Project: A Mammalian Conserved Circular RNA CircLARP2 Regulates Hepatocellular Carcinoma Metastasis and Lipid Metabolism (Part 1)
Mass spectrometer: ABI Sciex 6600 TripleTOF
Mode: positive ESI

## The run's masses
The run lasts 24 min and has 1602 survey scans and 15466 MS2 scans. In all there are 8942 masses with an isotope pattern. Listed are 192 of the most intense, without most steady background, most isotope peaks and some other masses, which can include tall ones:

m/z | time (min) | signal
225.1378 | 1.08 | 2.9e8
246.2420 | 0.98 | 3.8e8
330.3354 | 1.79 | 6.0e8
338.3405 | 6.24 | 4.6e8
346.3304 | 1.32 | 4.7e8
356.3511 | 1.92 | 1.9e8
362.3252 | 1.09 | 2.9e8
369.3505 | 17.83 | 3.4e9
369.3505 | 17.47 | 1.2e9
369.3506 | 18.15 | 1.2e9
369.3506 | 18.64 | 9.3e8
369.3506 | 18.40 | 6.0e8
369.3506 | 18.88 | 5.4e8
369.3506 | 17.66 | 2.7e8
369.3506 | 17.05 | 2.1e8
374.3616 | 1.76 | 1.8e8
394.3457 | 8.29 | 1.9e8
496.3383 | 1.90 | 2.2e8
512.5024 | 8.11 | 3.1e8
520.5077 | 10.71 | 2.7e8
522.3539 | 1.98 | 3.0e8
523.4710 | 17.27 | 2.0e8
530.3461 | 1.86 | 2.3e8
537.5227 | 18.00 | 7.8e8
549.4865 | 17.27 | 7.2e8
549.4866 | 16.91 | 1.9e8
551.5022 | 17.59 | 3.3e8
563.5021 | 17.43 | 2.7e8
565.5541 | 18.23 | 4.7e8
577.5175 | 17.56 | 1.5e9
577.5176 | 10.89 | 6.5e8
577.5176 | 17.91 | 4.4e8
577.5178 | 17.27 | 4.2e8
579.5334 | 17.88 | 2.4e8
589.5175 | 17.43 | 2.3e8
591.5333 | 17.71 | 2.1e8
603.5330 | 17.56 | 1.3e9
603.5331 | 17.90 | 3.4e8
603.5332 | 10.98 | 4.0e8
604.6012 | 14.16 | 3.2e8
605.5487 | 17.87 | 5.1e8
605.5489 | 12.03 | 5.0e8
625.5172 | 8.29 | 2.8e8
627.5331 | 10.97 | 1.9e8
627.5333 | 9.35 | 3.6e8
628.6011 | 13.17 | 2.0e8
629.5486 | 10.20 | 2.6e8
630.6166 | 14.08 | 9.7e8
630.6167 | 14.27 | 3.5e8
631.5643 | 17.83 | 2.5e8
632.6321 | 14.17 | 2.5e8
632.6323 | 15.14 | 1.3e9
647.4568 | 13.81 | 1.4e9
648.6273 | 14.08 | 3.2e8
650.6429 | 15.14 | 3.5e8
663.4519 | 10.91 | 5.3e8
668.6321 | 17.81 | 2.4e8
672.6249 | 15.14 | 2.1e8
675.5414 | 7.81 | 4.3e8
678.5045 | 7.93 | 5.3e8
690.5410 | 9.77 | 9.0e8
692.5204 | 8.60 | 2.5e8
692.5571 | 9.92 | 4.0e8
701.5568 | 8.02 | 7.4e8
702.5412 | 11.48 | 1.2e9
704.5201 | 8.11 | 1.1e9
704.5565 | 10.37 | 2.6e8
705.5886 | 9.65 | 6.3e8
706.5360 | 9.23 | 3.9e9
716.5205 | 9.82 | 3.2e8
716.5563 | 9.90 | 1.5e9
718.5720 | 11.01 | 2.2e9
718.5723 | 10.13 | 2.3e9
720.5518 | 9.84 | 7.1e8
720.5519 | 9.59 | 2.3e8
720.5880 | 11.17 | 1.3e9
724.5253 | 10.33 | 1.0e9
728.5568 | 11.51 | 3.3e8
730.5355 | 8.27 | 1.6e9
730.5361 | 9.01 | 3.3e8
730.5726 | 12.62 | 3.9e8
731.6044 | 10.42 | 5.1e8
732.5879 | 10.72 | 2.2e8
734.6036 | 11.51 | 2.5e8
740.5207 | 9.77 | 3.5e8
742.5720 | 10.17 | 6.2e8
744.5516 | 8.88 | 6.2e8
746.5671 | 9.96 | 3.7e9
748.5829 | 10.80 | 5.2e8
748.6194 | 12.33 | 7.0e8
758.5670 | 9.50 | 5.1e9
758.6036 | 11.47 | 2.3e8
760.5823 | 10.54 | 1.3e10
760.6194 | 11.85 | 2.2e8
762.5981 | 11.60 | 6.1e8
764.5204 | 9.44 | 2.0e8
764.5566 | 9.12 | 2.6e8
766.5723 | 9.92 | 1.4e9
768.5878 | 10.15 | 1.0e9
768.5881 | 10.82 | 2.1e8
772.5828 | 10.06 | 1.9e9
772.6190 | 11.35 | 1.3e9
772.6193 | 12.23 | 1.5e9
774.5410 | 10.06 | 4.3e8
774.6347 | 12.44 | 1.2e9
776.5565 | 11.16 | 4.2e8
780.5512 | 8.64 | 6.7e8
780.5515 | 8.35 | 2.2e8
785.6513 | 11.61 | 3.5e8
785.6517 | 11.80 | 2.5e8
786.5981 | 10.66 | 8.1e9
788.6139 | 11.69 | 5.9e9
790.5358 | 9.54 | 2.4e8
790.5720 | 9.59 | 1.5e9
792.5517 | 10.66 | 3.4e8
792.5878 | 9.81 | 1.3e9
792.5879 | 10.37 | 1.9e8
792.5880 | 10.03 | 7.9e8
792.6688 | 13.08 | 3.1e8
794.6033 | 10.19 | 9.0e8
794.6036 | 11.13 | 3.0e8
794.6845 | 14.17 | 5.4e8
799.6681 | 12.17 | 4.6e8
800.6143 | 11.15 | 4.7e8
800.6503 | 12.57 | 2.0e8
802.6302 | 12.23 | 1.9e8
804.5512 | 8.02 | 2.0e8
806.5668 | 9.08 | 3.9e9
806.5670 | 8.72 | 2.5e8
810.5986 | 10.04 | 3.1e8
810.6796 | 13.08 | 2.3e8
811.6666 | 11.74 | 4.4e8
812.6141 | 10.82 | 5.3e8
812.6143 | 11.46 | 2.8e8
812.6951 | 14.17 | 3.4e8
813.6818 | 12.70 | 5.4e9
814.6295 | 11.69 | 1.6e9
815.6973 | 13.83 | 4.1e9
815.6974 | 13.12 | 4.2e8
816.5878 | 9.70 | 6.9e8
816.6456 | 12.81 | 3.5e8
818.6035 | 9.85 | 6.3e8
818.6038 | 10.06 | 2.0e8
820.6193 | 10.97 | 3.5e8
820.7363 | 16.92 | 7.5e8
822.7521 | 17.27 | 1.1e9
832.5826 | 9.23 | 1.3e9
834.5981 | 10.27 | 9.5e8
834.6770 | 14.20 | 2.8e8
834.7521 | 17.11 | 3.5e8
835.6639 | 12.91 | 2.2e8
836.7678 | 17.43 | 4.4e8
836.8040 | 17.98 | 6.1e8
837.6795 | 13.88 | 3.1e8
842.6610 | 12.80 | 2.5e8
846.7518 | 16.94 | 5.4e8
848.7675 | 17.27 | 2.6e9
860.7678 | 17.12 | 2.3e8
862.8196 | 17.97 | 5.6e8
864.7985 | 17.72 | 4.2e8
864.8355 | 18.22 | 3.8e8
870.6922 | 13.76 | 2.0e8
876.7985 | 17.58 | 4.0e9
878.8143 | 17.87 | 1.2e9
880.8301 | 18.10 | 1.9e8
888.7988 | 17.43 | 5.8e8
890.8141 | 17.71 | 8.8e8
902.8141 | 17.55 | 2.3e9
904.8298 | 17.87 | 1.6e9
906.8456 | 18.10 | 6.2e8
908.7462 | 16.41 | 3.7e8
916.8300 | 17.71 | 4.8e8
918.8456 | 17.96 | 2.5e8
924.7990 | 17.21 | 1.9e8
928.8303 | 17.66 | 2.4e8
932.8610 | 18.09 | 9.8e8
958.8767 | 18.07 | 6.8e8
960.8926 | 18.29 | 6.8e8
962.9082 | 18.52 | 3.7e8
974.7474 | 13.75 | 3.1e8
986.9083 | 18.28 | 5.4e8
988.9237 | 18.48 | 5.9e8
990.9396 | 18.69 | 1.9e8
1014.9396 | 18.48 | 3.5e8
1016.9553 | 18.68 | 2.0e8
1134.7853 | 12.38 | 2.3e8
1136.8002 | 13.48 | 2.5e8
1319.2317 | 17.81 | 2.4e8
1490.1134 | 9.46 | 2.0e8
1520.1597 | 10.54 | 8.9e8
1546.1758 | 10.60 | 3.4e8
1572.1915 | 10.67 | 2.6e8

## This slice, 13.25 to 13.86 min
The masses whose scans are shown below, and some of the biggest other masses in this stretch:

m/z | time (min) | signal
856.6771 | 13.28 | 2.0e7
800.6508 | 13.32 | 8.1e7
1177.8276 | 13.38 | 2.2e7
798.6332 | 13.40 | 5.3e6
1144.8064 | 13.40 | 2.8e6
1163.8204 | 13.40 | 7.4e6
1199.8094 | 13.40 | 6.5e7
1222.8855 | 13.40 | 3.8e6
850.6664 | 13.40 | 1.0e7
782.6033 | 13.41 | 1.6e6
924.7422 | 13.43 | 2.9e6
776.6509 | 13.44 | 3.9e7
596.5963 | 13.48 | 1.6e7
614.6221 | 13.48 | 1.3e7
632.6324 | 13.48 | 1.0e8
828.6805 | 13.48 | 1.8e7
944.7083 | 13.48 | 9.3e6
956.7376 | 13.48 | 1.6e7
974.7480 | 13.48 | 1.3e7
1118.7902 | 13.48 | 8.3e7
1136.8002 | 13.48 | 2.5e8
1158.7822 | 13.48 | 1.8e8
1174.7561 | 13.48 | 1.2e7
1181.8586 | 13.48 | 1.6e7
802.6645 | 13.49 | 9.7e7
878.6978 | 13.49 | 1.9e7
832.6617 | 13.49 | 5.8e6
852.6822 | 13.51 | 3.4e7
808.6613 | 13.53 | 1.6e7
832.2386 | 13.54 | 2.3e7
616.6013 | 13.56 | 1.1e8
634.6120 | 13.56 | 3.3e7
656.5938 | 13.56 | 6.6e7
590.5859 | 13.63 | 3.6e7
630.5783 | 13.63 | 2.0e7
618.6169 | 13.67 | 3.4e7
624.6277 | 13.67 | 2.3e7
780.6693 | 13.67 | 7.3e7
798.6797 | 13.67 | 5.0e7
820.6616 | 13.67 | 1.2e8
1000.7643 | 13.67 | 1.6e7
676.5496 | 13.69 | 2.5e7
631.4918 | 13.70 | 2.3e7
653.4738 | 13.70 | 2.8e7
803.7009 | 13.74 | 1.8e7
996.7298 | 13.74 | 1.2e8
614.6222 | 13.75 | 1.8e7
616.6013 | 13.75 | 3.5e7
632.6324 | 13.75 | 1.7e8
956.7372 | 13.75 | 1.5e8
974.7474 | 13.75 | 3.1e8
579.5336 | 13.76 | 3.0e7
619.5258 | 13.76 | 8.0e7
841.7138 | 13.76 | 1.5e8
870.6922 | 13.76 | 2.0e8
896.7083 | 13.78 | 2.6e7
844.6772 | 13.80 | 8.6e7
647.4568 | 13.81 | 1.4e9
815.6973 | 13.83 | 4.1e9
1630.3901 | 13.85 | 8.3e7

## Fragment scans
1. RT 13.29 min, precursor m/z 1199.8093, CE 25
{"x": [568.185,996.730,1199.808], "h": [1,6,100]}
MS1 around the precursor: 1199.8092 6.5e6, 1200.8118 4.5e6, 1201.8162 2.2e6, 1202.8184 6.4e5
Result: [M+Na]+ of C62H116N2O18; a weak lead is CCCCCCCCCCCCCC=CC(O)C(COC1OC(CO)C(OC2OC(CO)C(O)C(OC3OC(CO)C(O)C(O)C3NC(C)=O)C2O)C(O)C1O)NC(=O)CCCCCCCCCCCCCCCCCCCCCCC or something close to it.
Peak assignments: 1199.808 C62H116N2NaO18+ (precursor); 996.730 C54H103NNaO13+

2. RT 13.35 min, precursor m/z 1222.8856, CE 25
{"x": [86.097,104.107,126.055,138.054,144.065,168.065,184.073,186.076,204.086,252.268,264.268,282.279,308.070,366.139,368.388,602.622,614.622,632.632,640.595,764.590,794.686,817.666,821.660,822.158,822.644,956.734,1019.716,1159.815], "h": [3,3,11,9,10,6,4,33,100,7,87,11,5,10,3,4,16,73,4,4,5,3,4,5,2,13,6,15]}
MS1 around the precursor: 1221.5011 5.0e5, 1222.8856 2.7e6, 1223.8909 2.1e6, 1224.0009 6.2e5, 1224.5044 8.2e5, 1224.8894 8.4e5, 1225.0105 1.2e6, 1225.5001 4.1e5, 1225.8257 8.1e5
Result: [M+NH4]+ of C64H120N2O18; a weak lead is CCCCCCCCCCCCCC=CC(O)C(COC1OC(CO)C(OC2OC(CO)C(O)C(OC3OC(CO)C(O)C(O)C3NC(C)=O)C2O)C(O)C1O)NC(=O)CCCCCCCCCCCCCCCCCCCCCCCCC or something close to it.
Peak assignments: 956.734 C49H102N3O14+; 821.660 C48H89N2O8+; 794.686 C48H92NO7+; 764.590 C41H82NO11+; 366.139 C14H24NO10+; 282.279 C18H36NO+; 264.268 C18H34N+; 204.086 C8H14NO5+; 186.076 C8H12NO4+; 168.065 C8H10NO3+; 144.065 C6H10NO3+; 138.054 C7H8NO2+; 126.055 C6H8NO2+

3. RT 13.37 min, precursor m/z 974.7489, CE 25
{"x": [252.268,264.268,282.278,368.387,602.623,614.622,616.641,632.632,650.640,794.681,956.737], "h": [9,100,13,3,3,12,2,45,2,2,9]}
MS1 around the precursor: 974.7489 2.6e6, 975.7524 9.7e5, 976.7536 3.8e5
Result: Hex2Cer 18:1;O2/24:0, C54H103NO13, [M+H]+ (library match). Class: dihexosylceramide.
Peak assignments: 632.632 C42H82NO2+; 614.622 C42H80NO+; 602.623 C41H80NO+; 282.278 C18H36NO+; 264.268 C18H34N+; 252.268 C17H34N+

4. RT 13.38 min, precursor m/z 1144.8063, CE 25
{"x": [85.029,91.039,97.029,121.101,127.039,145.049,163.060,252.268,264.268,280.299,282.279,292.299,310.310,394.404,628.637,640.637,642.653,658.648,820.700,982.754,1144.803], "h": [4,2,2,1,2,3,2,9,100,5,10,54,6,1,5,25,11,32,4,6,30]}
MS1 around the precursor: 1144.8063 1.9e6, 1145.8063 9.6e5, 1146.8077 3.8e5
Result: Best ion formula, uncertain: C62H114NO17+.
Peak assignments: 1144.803 C62H114NO17+ (precursor); 982.754 C56H104NO12+; 658.648 C44H84NO2+; 642.653 C44H84NO+; 310.310 C20H40NO+; 282.279 C18H36NO+; 280.299 C19H38N+; 264.268 C18H34N+; 252.268 C17H34N+

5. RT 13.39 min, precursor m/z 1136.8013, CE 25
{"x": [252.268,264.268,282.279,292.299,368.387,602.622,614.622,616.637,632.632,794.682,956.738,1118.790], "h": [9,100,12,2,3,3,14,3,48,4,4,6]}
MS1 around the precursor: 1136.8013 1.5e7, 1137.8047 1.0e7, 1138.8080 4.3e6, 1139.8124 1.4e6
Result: C60H114NO18+; most likely C60H113NO18 as [M+H]+. No structure assigned. Likely class: Sphingolipids.
Ranked candidates for C60H113NO18 [M+H]+: CCCCCCCCCCCCCC=CC(O)C(COC1OC(CO)C(OC2OC(CO)C(OC3OC(CO)C(O)C(O)C3O)C(O)C2O)C(O)C1O)NC(=O)CCCCCCCCCCCCCCCCCCCCCCC, p=22%; CCCCCCCCCCCCCC=CC(O)C(COC1OC(CO)C(O)C(OC2OC(CO)C(O)C(O)C2O)C1OC1OC(CO)C(O)C(O)C1O)NC(=O)CCCCCCCCCCCCCCCCCCCCCCC, p=11%; CCCCCCCCCCCCCC=CC(O)C(COC1OC(COC2OC(CO)C(OC3OC(CO)C(O)C(O)C3O)C(O)C2O)C(O)C(O)C1O)NC(=O)CCCCCCCCCCCCCCCCCCCCCCC, p=9%; iGb3Cer d18:1/24:0, CCCCCCCCCCCCCC=CC(O)C(COC1OC(CO)C(OC2OC(CO)C(O)C(OC3OC(CO)C(O)C(O)C3O)C2O)C(O)C1O)NC(=O)CCCCCCCCCCCCCCCCCCCCCCC, p=8%; none of these, p=50%
Peak assignments: 1118.790 C60H112NO17+; 956.738 C54H102NO12+; 632.632 C42H82NO2+; 282.279 C18H36NO+; 264.268 C18H34N+; 252.268 C17H34N+

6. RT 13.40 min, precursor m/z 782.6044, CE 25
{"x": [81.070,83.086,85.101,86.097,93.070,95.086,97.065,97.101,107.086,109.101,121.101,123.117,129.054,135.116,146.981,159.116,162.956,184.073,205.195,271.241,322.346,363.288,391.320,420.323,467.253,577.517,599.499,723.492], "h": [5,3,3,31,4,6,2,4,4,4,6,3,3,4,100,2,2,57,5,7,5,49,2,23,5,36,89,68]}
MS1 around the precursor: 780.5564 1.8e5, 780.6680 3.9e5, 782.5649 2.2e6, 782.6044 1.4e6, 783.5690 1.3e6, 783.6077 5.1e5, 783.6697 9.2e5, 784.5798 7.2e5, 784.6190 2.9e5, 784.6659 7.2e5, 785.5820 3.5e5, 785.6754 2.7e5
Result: Best ion formula, uncertain: C45H85NO7P+. The spectrum may be mixed.

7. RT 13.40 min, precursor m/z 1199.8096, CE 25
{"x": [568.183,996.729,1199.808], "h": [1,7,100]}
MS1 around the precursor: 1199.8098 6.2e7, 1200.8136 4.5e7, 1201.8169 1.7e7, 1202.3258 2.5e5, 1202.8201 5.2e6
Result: [M+Na]+ of C62H116N2O18; a weak lead is CCCCCCCCCCCCCC=CC(O)C(COC1OC(CO)C(OC2OC(CO)C(O)C(OC3OC(CO)C(O)C(O)C3NC(C)=O)C2O)C(O)C1O)NC(=O)CCCCCCCCCCCCCCCCCCCCCCC or something close to it.
Peak assignments: 1199.808 C62H116N2NaO18+ (precursor); 996.729 C60H100O11+•

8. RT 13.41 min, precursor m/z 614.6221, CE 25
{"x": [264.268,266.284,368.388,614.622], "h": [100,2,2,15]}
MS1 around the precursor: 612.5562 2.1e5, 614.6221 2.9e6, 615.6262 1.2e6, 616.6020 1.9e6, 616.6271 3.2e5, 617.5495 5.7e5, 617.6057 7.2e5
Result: Appears at about the same time as scan 3, which has this ion among its fragments, so it may be a piece broken off in the ion source. From this scan alone: Likely the lipid Cer 42:1;O2 (C42H83NO3, [M+H-2H2O]+).
Peak assignments: 614.622 C42H80NO+ (precursor); 264.268 C18H34N+

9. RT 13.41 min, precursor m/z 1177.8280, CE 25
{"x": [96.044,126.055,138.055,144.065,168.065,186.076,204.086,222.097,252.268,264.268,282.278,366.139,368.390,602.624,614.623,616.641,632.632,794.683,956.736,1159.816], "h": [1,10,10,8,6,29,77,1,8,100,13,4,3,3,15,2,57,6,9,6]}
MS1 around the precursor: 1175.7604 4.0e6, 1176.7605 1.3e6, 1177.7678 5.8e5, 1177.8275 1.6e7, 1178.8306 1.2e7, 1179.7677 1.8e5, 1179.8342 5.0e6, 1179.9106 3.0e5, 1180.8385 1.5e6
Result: Appears at about the same time as scan 1, and the two masses fit one molecule, C62H116N2O18, as [M+Na]+ there and [M+H]+ here. [M+H]+ of C62H116N2O18; a weak lead is CCCCCCCCCCCCCC=CC(O)C(COC1OC(CO)C(OC2OC(CO)C(O)C(OC3OC(CO)C(O)C(O)C3NC(C)=O)C2O)C(O)C1O)NC(=O)CCCCCCCCCCCCCCCCCCCCCCC or something close to it. Likely class: Sphingolipids.
Ranked candidates for C62H116N2O18 [M+H]+: CCCCCCCCCCCCCC=CC(O)C(COC1OC(CO)C(OC2OC(CO)C(O)C(OC3OC(CO)C(O)C(O)C3NC(C)=O)C2O)C(O)C1O)NC(=O)CCCCCCCCCCCCCCCCCCCCCCC, p=21%; GA2 d18:1/24:0, CCCCCCCCCCCCCC=CC(O)C(COC1OC(CO)C(OC2OC(CO)C(OC3OC(CO)C(O)C(O)C3NC(C)=O)C(O)C2O)C(O)C1O)NC(=O)CCCCCCCCCCCCCCCCCCCCCCC, p=11%; none of these, p=68%
Peak assignments: 1159.816 C62H115N2O17+; 282.278 C18H36NO+; 264.268 C18H34N+; 252.268 C17H34N+; 204.086 C8H14NO5+; 186.076 C8H12NO4+; 168.065 C8H10NO3+; 144.065 C6H10NO3+; 138.055 C7H8NO2+; 126.055 C6H8NO2+

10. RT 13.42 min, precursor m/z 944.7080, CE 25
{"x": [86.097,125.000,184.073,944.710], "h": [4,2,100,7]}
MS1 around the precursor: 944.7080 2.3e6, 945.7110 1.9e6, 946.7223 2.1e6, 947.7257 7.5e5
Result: C56H99NO8P+; most likely C56H98NO8P as [M+H]+. No structure assigned. Likely class: Glycerophospholipids.
Peak assignments: 944.710 C56H99NO8P+ (precursor); 184.073 C5H15NO4P+; 86.097 C5H12N+

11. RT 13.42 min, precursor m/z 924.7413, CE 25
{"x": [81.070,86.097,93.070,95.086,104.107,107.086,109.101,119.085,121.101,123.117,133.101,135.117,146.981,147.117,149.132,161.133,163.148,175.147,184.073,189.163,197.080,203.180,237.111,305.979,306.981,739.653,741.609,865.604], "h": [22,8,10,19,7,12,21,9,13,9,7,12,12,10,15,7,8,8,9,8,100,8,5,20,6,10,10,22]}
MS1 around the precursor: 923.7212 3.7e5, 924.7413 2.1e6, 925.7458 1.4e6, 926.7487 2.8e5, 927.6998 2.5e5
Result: Fragments with one fitting formula: 163.148 C12H19+, 161.133 C12H17+, 149.132 C11H17+, 147.117 C11H15+, 135.117 C10H15+, 133.101 C10H13+, 123.117 C9H15+, 121.101 C9H13+, 119.085 C9H11+, 109.101 C8H13+, 107.086 C8H11+, 104.107 C5H14NO+, 95.086 C7H11+, 93.070 C7H9+, 86.097 C5H12N+, 81.070 C6H9+. Formula: undetermined. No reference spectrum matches.

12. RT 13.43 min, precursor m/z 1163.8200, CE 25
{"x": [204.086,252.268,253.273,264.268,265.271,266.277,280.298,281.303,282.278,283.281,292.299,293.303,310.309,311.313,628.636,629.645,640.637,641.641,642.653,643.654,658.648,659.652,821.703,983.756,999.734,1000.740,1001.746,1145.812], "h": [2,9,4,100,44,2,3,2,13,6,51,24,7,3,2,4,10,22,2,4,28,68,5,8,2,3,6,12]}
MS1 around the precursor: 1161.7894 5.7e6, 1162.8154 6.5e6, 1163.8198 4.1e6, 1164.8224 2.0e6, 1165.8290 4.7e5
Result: [M+H]+ of C62H115NO18; a weak lead is CCCCCC=CCCC=CC(O)C(COC1OC(CO)C(OC2OC(CO)C(OC3OC(CO)C(O)C(O)C3O)C(O)C2O)C(O)C1O)NC(=O)CCCCCCCCCCCCCCCCCCCCCCCCCCCCC or something close to it. Likely class: Sphingolipids. What was isolated is the M+1 isotope of that ion.

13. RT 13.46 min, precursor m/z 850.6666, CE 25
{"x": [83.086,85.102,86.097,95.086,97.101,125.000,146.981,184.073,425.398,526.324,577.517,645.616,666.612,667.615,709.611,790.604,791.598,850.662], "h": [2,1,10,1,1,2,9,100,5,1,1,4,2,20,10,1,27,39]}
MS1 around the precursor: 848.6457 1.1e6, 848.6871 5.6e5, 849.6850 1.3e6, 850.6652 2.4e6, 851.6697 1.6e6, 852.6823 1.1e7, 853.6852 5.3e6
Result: Likely the lipid PC O-42:5 (C50H92NO7P, [M+H]+).
Peak assignments: 850.662 C50H93NO7P+ (precursor); 791.598 C47H84O7P+; 667.615 C42H84O3P+; 645.616 C43H81O3+; 425.398 C27H53O3+; 184.073 C5H15NO4P+; 86.097 C5H12N+

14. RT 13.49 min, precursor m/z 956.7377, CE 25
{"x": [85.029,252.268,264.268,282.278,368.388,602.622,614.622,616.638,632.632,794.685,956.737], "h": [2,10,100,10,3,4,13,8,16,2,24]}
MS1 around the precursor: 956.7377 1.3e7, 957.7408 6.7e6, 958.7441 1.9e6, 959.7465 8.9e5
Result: Comes out with scan 3, and together they fit one molecule, C54H103NO13, as [M+H]+ there and [M+H-H2O]+ here. A weak lead: Hex2Cer 42:1;O2, C54H103NO13, [M+H-H2O]+.
Peak assignments: 956.737 C54H102NO12+ (precursor); 632.632 C42H82NO2+; 616.638 C42H82NO+; 614.622 C42H80NO+; 282.278 C18H36NO+; 264.268 C18H34N+; 252.268 C17H34N+

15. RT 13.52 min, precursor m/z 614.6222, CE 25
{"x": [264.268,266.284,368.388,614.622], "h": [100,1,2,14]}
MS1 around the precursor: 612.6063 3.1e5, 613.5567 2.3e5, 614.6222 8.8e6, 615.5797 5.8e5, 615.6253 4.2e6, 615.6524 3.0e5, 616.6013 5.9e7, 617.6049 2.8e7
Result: Appears at about the same time as scan 3, whose fragments include this mass, so it may be a piece formed before the scan. Going by this scan only: Likely the lipid Cer 42:1;O2 (C42H83NO3, [M+H-2H2O]+).
Peak assignments: 614.622 C42H80NO+ (precursor); 264.268 C18H34N+

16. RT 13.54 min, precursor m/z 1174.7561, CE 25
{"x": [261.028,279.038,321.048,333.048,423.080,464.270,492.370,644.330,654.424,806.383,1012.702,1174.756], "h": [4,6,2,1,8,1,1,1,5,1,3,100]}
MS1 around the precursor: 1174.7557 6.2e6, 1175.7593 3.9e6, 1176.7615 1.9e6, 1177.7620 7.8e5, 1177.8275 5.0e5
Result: Appears at about the same time as scan 5, and together they fit one molecule, C60H113NO18, as [M+H]+ there and [M+K]+ here. [M+K]+ of C60H113NO18; a weak lead is CCCCCCCCCCCCCCCCCCCCCCC=CC(O)C(COC1OC(CO)C(OC2OC(CO)C(OC3OC(CO)C(O)C(O)C3O)C(O)C2O)C(O)C1O)NC(=O)CCCCCCCCCCCCCC or something close to it. Likely class: Sphingolipids. This ion alone may not settle the call.
Peak assignments: 1174.756 C60H113KNO18+ (precursor); 492.370 C29H50NO5+; 464.270 C31H39KN+; 321.048 C14H11NO8+•; 279.038 C12H9NO7+•; 261.028 C12H7NO6+•

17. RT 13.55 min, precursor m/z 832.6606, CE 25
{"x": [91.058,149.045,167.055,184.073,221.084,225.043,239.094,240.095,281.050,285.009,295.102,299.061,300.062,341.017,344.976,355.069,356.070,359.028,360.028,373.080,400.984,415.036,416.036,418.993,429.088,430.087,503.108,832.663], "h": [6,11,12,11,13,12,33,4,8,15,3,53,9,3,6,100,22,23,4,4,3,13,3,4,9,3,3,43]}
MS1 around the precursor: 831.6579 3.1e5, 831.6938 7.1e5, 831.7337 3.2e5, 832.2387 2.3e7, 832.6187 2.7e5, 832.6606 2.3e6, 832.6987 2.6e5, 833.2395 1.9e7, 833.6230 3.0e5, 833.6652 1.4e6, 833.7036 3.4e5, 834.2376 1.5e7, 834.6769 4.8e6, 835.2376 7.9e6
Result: Likely siloxane background ion. The spectrum may be mixed.

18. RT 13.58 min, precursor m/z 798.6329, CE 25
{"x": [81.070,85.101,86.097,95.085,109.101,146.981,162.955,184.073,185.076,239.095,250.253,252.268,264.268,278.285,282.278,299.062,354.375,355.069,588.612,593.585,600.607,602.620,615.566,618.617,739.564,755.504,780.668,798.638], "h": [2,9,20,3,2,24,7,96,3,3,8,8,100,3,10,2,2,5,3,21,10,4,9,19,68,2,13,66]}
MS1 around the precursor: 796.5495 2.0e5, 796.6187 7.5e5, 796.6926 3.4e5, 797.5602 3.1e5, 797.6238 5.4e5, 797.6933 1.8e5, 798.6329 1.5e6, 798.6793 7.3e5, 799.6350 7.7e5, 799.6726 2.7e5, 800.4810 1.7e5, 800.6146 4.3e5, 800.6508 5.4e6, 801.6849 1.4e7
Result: Best ion formula, uncertain: C44H90NNaO7P+. Likely class: Glycerophospholipids.
Peak assignments: 798.638 C44H90NNaO7P+ (precursor); 739.564 C41H81NaO7P+; 593.585 C39H77O3+; 264.268 C18H34N+; 252.268 C17H34N+; 250.253 C17H32N+; 146.981 C2H5NaO4P+; 86.097 C5H12N+; 85.101 C6H13+

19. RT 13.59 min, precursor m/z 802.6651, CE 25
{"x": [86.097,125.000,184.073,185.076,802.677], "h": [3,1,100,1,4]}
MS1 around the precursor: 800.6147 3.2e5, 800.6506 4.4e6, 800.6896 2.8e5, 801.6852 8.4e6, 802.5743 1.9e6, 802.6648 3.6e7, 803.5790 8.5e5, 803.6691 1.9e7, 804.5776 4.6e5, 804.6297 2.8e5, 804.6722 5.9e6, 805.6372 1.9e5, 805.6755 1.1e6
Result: Likely the lipid PC O-38:1 (C46H92NO7P, [M+H]+).
Peak assignments: 802.677 C46H93NO7P+ (precursor); 184.073 C5H15NO4P+

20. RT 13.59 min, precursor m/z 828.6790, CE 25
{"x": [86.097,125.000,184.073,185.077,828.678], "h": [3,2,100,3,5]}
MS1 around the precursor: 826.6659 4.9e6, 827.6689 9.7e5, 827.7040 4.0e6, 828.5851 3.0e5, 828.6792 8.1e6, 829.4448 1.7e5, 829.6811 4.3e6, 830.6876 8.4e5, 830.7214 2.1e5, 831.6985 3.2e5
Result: C48H95NO7P+; most likely C48H94NO7P as [M+H]+. No structure assigned.
Peak assignments: 828.678 C48H95NO7P+ (precursor); 184.073 C5H15NO4P+

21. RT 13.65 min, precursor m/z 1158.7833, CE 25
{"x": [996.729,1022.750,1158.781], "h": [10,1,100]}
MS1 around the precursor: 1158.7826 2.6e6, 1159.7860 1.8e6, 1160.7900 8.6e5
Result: Comes out with scan 16, and the two masses fit one molecule, C60H113NO18, as [M+K]+ there and [M+Na]+ here. [M+Na]+ of C60H113NO18; a weak lead is CCCCCCCCCCCCCCCCCCCCCCC=CC(O)C(COC1OC(CO)C(OC2OC(CO)C(OC3OC(CO)C(O)C(O)C3O)C(O)C2O)C(O)C1O)NC(=O)CCCCCCCCCCCCCC or something close to it. Likely class: Sphingolipids. This ion alone may not settle the call.
Peak assignments: 1158.781 C60H113NNaO18+ (precursor); 996.729 C54H103NNaO13+

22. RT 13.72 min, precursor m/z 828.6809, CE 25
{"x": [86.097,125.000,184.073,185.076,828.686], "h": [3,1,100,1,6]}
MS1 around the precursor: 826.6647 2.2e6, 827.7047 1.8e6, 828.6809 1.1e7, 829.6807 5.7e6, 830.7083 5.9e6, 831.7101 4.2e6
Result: C48H95NO7P+; most likely C48H94NO7P as [M+H]+. No structure assigned.
Peak assignments: 828.686 C48H95NO7P+ (precursor); 184.073 C5H15NO4P+

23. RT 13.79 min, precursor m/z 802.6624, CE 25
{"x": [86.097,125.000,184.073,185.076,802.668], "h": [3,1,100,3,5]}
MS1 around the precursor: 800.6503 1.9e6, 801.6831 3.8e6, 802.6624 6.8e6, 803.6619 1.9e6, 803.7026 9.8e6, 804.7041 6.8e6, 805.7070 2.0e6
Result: Likely the lipid PC O-38:1 (C46H92NO7P, [M+H]+).
Peak assignments: 802.668 C46H93NO7P+ (precursor); 184.073 C5H15NO4P+

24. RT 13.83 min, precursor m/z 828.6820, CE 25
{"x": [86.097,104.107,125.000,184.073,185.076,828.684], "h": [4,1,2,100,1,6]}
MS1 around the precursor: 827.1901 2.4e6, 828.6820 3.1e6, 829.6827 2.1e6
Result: Lipid: PC O-40:2 (C48H94NO7P, [M+H]+).
Peak assignments: 828.684 C48H95NO7P+ (precursor); 184.073 C5H15NO4P+

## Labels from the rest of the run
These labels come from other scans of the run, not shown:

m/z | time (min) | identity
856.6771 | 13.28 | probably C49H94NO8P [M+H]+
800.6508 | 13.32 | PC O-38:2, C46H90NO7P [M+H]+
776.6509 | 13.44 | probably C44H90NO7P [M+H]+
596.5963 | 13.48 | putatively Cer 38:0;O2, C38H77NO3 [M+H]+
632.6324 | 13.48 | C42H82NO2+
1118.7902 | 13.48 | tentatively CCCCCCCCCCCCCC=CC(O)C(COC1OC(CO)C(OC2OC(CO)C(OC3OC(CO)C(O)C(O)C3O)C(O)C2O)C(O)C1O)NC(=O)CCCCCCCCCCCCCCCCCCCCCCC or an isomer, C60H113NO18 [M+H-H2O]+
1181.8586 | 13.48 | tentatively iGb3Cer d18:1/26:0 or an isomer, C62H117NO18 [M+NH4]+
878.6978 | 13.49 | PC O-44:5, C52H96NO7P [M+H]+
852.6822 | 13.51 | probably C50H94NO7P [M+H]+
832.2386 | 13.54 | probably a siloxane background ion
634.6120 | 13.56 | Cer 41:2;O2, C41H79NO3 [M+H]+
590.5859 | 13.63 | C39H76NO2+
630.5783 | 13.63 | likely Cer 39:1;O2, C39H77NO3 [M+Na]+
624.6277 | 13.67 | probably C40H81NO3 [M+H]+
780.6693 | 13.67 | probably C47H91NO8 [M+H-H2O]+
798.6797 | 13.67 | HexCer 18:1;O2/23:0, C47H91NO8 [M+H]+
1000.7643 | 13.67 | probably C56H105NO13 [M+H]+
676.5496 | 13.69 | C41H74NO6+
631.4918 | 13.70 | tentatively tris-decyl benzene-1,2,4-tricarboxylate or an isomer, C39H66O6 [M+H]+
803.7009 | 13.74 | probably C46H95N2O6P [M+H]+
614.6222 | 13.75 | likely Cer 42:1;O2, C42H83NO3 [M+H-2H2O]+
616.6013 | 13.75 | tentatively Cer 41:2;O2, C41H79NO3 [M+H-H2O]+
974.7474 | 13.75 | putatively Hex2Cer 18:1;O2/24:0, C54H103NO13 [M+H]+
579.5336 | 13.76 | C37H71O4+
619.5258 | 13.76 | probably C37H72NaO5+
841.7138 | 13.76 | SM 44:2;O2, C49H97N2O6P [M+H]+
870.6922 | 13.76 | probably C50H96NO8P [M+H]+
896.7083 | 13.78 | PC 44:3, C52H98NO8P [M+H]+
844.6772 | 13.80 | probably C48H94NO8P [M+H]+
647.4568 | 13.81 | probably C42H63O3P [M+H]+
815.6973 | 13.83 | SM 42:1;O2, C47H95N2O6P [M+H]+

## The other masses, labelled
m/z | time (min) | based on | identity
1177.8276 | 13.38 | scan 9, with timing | probably [M+H]+ of the molecule that gives 1199.8094 (C62H116N2O18)
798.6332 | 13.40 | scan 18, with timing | probably [M+Na]+ of the molecule that gives 776.6509 (C44H90NO7P)
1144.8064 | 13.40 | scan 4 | tentatively C62H114NO17+
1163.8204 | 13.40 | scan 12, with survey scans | probably an isotope peak of 1162.8162
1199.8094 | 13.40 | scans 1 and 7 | tentatively CCCCCCCCCCCCCC=CC(O)C(COC1OC(CO)C(OC2OC(CO)C(O)C(OC3OC(CO)C(O)C(O)C3NC(C)=O)C2O)C(O)C1O)NC(=O)CCCCCCCCCCCCCCCCCCCCCCC or an isomer, C62H116N2O18 [M+Na]+
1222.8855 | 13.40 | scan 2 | tentatively CCCCCCCCCCCCCC=CC(O)C(COC1OC(CO)C(OC2OC(CO)C(O)C(OC3OC(CO)C(O)C(O)C3NC(C)=O)C2O)C(O)C1O)NC(=O)CCCCCCCCCCCCCCCCCCCCCCCCC or an isomer, C64H120N2O18 [M+NH4]+
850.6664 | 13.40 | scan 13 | likely PC O-42:5, C50H92NO7P [M+H]+
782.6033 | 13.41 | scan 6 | tentatively C45H85NO7P+ (the spectrum may be mixed)
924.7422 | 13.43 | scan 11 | unlabelled
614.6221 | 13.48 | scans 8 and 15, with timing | likely Cer 42:1;O2, C42H83NO3 [M+H-2H2O]+, though it may just be an in-source fragment of the molecule that gives 974.7480 (putatively Hex2Cer 18:1;O2/24:0)
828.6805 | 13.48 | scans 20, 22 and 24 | PC O-40:2, C48H94NO7P [M+H]+
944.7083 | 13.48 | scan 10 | probably C56H98NO8P [M+H]+
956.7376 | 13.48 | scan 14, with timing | probably [M+H-H2O]+ of the molecule that gives 974.7480 (putatively Hex2Cer 18:1;O2/24:0)
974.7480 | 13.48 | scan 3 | putatively Hex2Cer 18:1;O2/24:0, C54H103NO13 [M+H]+
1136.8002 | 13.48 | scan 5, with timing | probably [M+H]+ of the molecule that gives 1158.7822 (C60H113NO18)
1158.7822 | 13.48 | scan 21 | tentatively CCCCCCCCCCCCCCCCCCCCCCC=CC(O)C(COC1OC(CO)C(OC2OC(CO)C(OC3OC(CO)C(O)C(O)C3O)C(O)C2O)C(O)C1O)NC(=O)CCCCCCCCCCCCCC or an isomer, C60H113NO18 [M+Na]+
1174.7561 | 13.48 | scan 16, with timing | probably [M+K]+ of the molecule that gives 1158.7822 (C60H113NO18)
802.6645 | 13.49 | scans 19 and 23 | likely PC O-38:1, C46H92NO7P [M+H]+
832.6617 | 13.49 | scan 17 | probably a siloxane background ion
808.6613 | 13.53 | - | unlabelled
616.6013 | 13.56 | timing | probably [M+H-H2O]+ of the molecule that gives 634.6120 (Cer 41:2;O2)
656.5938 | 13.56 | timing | probably [M+Na]+ of the molecule that gives 634.6120 (Cer 41:2;O2)
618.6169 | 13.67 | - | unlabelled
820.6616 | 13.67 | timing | probably [M+Na]+ of the molecule that gives 798.6797 (HexCer 18:1;O2/23:0)
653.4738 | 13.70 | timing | probably [M+Na]+ of the molecule that gives 631.4918 (tentatively tris-decyl benzene-1,2,4-tricarboxylate or an isomer)
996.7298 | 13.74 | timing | probably [M+Na]+ of the molecule that gives 974.7474 (putatively Hex2Cer 18:1;O2/24:0)
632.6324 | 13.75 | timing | probably [M+H-H2O]+ of the molecule that gives 614.6222 (likely Cer 42:1;O2)
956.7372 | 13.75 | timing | probably [M+H-H2O]+ of the molecule that gives 974.7474 (putatively Hex2Cer 18:1;O2/24:0)
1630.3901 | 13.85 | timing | probably [2M+H]+ of the molecule that gives 815.6973 (SM 42:1;O2)

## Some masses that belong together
- At 13.40 min, 2 masses probably come from one molecule, tentatively CCCCCCCCCCCCCC=CC(O)C(COC1OC(CO)C(OC2OC(CO)C(O)C(OC3OC(CO)C(O)C(O)C3NC(C)=O)C2O)C(O)C1O)NC(=O)CCCCCCCCCCCCCCCCCCCCCCC or an isomer (C62H116N2O18): 1199.8094 [M+Na]+ and 1177.8276 [M+H]+.
- At 13.44 min, 2 masses probably come from one molecule, C44H90NO7P: 776.6509 [M+H]+ and 798.6332 [M+Na]+.
- At 13.48 min, 2 masses probably come from one molecule, putatively Hex2Cer 18:1;O2/24:0 (C54H103NO13): 974.7480 [M+H]+ and 956.7376 [M+H-H2O]+.
- At 13.48 min, 3 masses probably come from one molecule, tentatively CCCCCCCCCCCCCCCCCCCCCCC=CC(O)C(COC1OC(CO)C(OC2OC(CO)C(OC3OC(CO)C(O)C(O)C3O)C(O)C2O)C(O)C1O)NC(=O)CCCCCCCCCCCCCC or an isomer (C60H113NO18): 1158.7822 [M+Na]+, 1136.8002 [M+H]+ and 1174.7561 [M+K]+.
- At 13.56 min, 3 masses probably come from one molecule, Cer 41:2;O2 (C41H79NO3): 634.6120 [M+H]+, 656.5938 [M+Na]+ and 616.6013 [M+H-H2O]+.
- At 13.67 min, 2 masses probably come from one molecule, HexCer 18:1;O2/23:0 (C47H91NO8): 798.6797 [M+H]+ and 820.6616 [M+Na]+.
- At 13.70 min, 2 masses probably come from one molecule, tentatively tris-decyl benzene-1,2,4-tricarboxylate or an isomer (C39H66O6): 631.4918 [M+H]+ and 653.4738 [M+Na]+.
- At 13.75 min, 3 masses probably come from one molecule, putatively Hex2Cer 18:1;O2/24:0 (C54H103NO13): 974.7474 [M+H]+, 996.7298 [M+Na]+ and 956.7372 [M+H-H2O]+.
- At 13.75 min, 2 masses probably come from one molecule, likely Cer 42:1;O2 (C42H83NO3): 614.6222 [M+H-2H2O]+ and 632.6324 [M+H-H2O]+.
- At 13.83 min, 2 masses probably come from one molecule, SM 42:1;O2 (C47H95N2O6P): 815.6973 [M+H]+ and 1630.3901 [2M+H]+.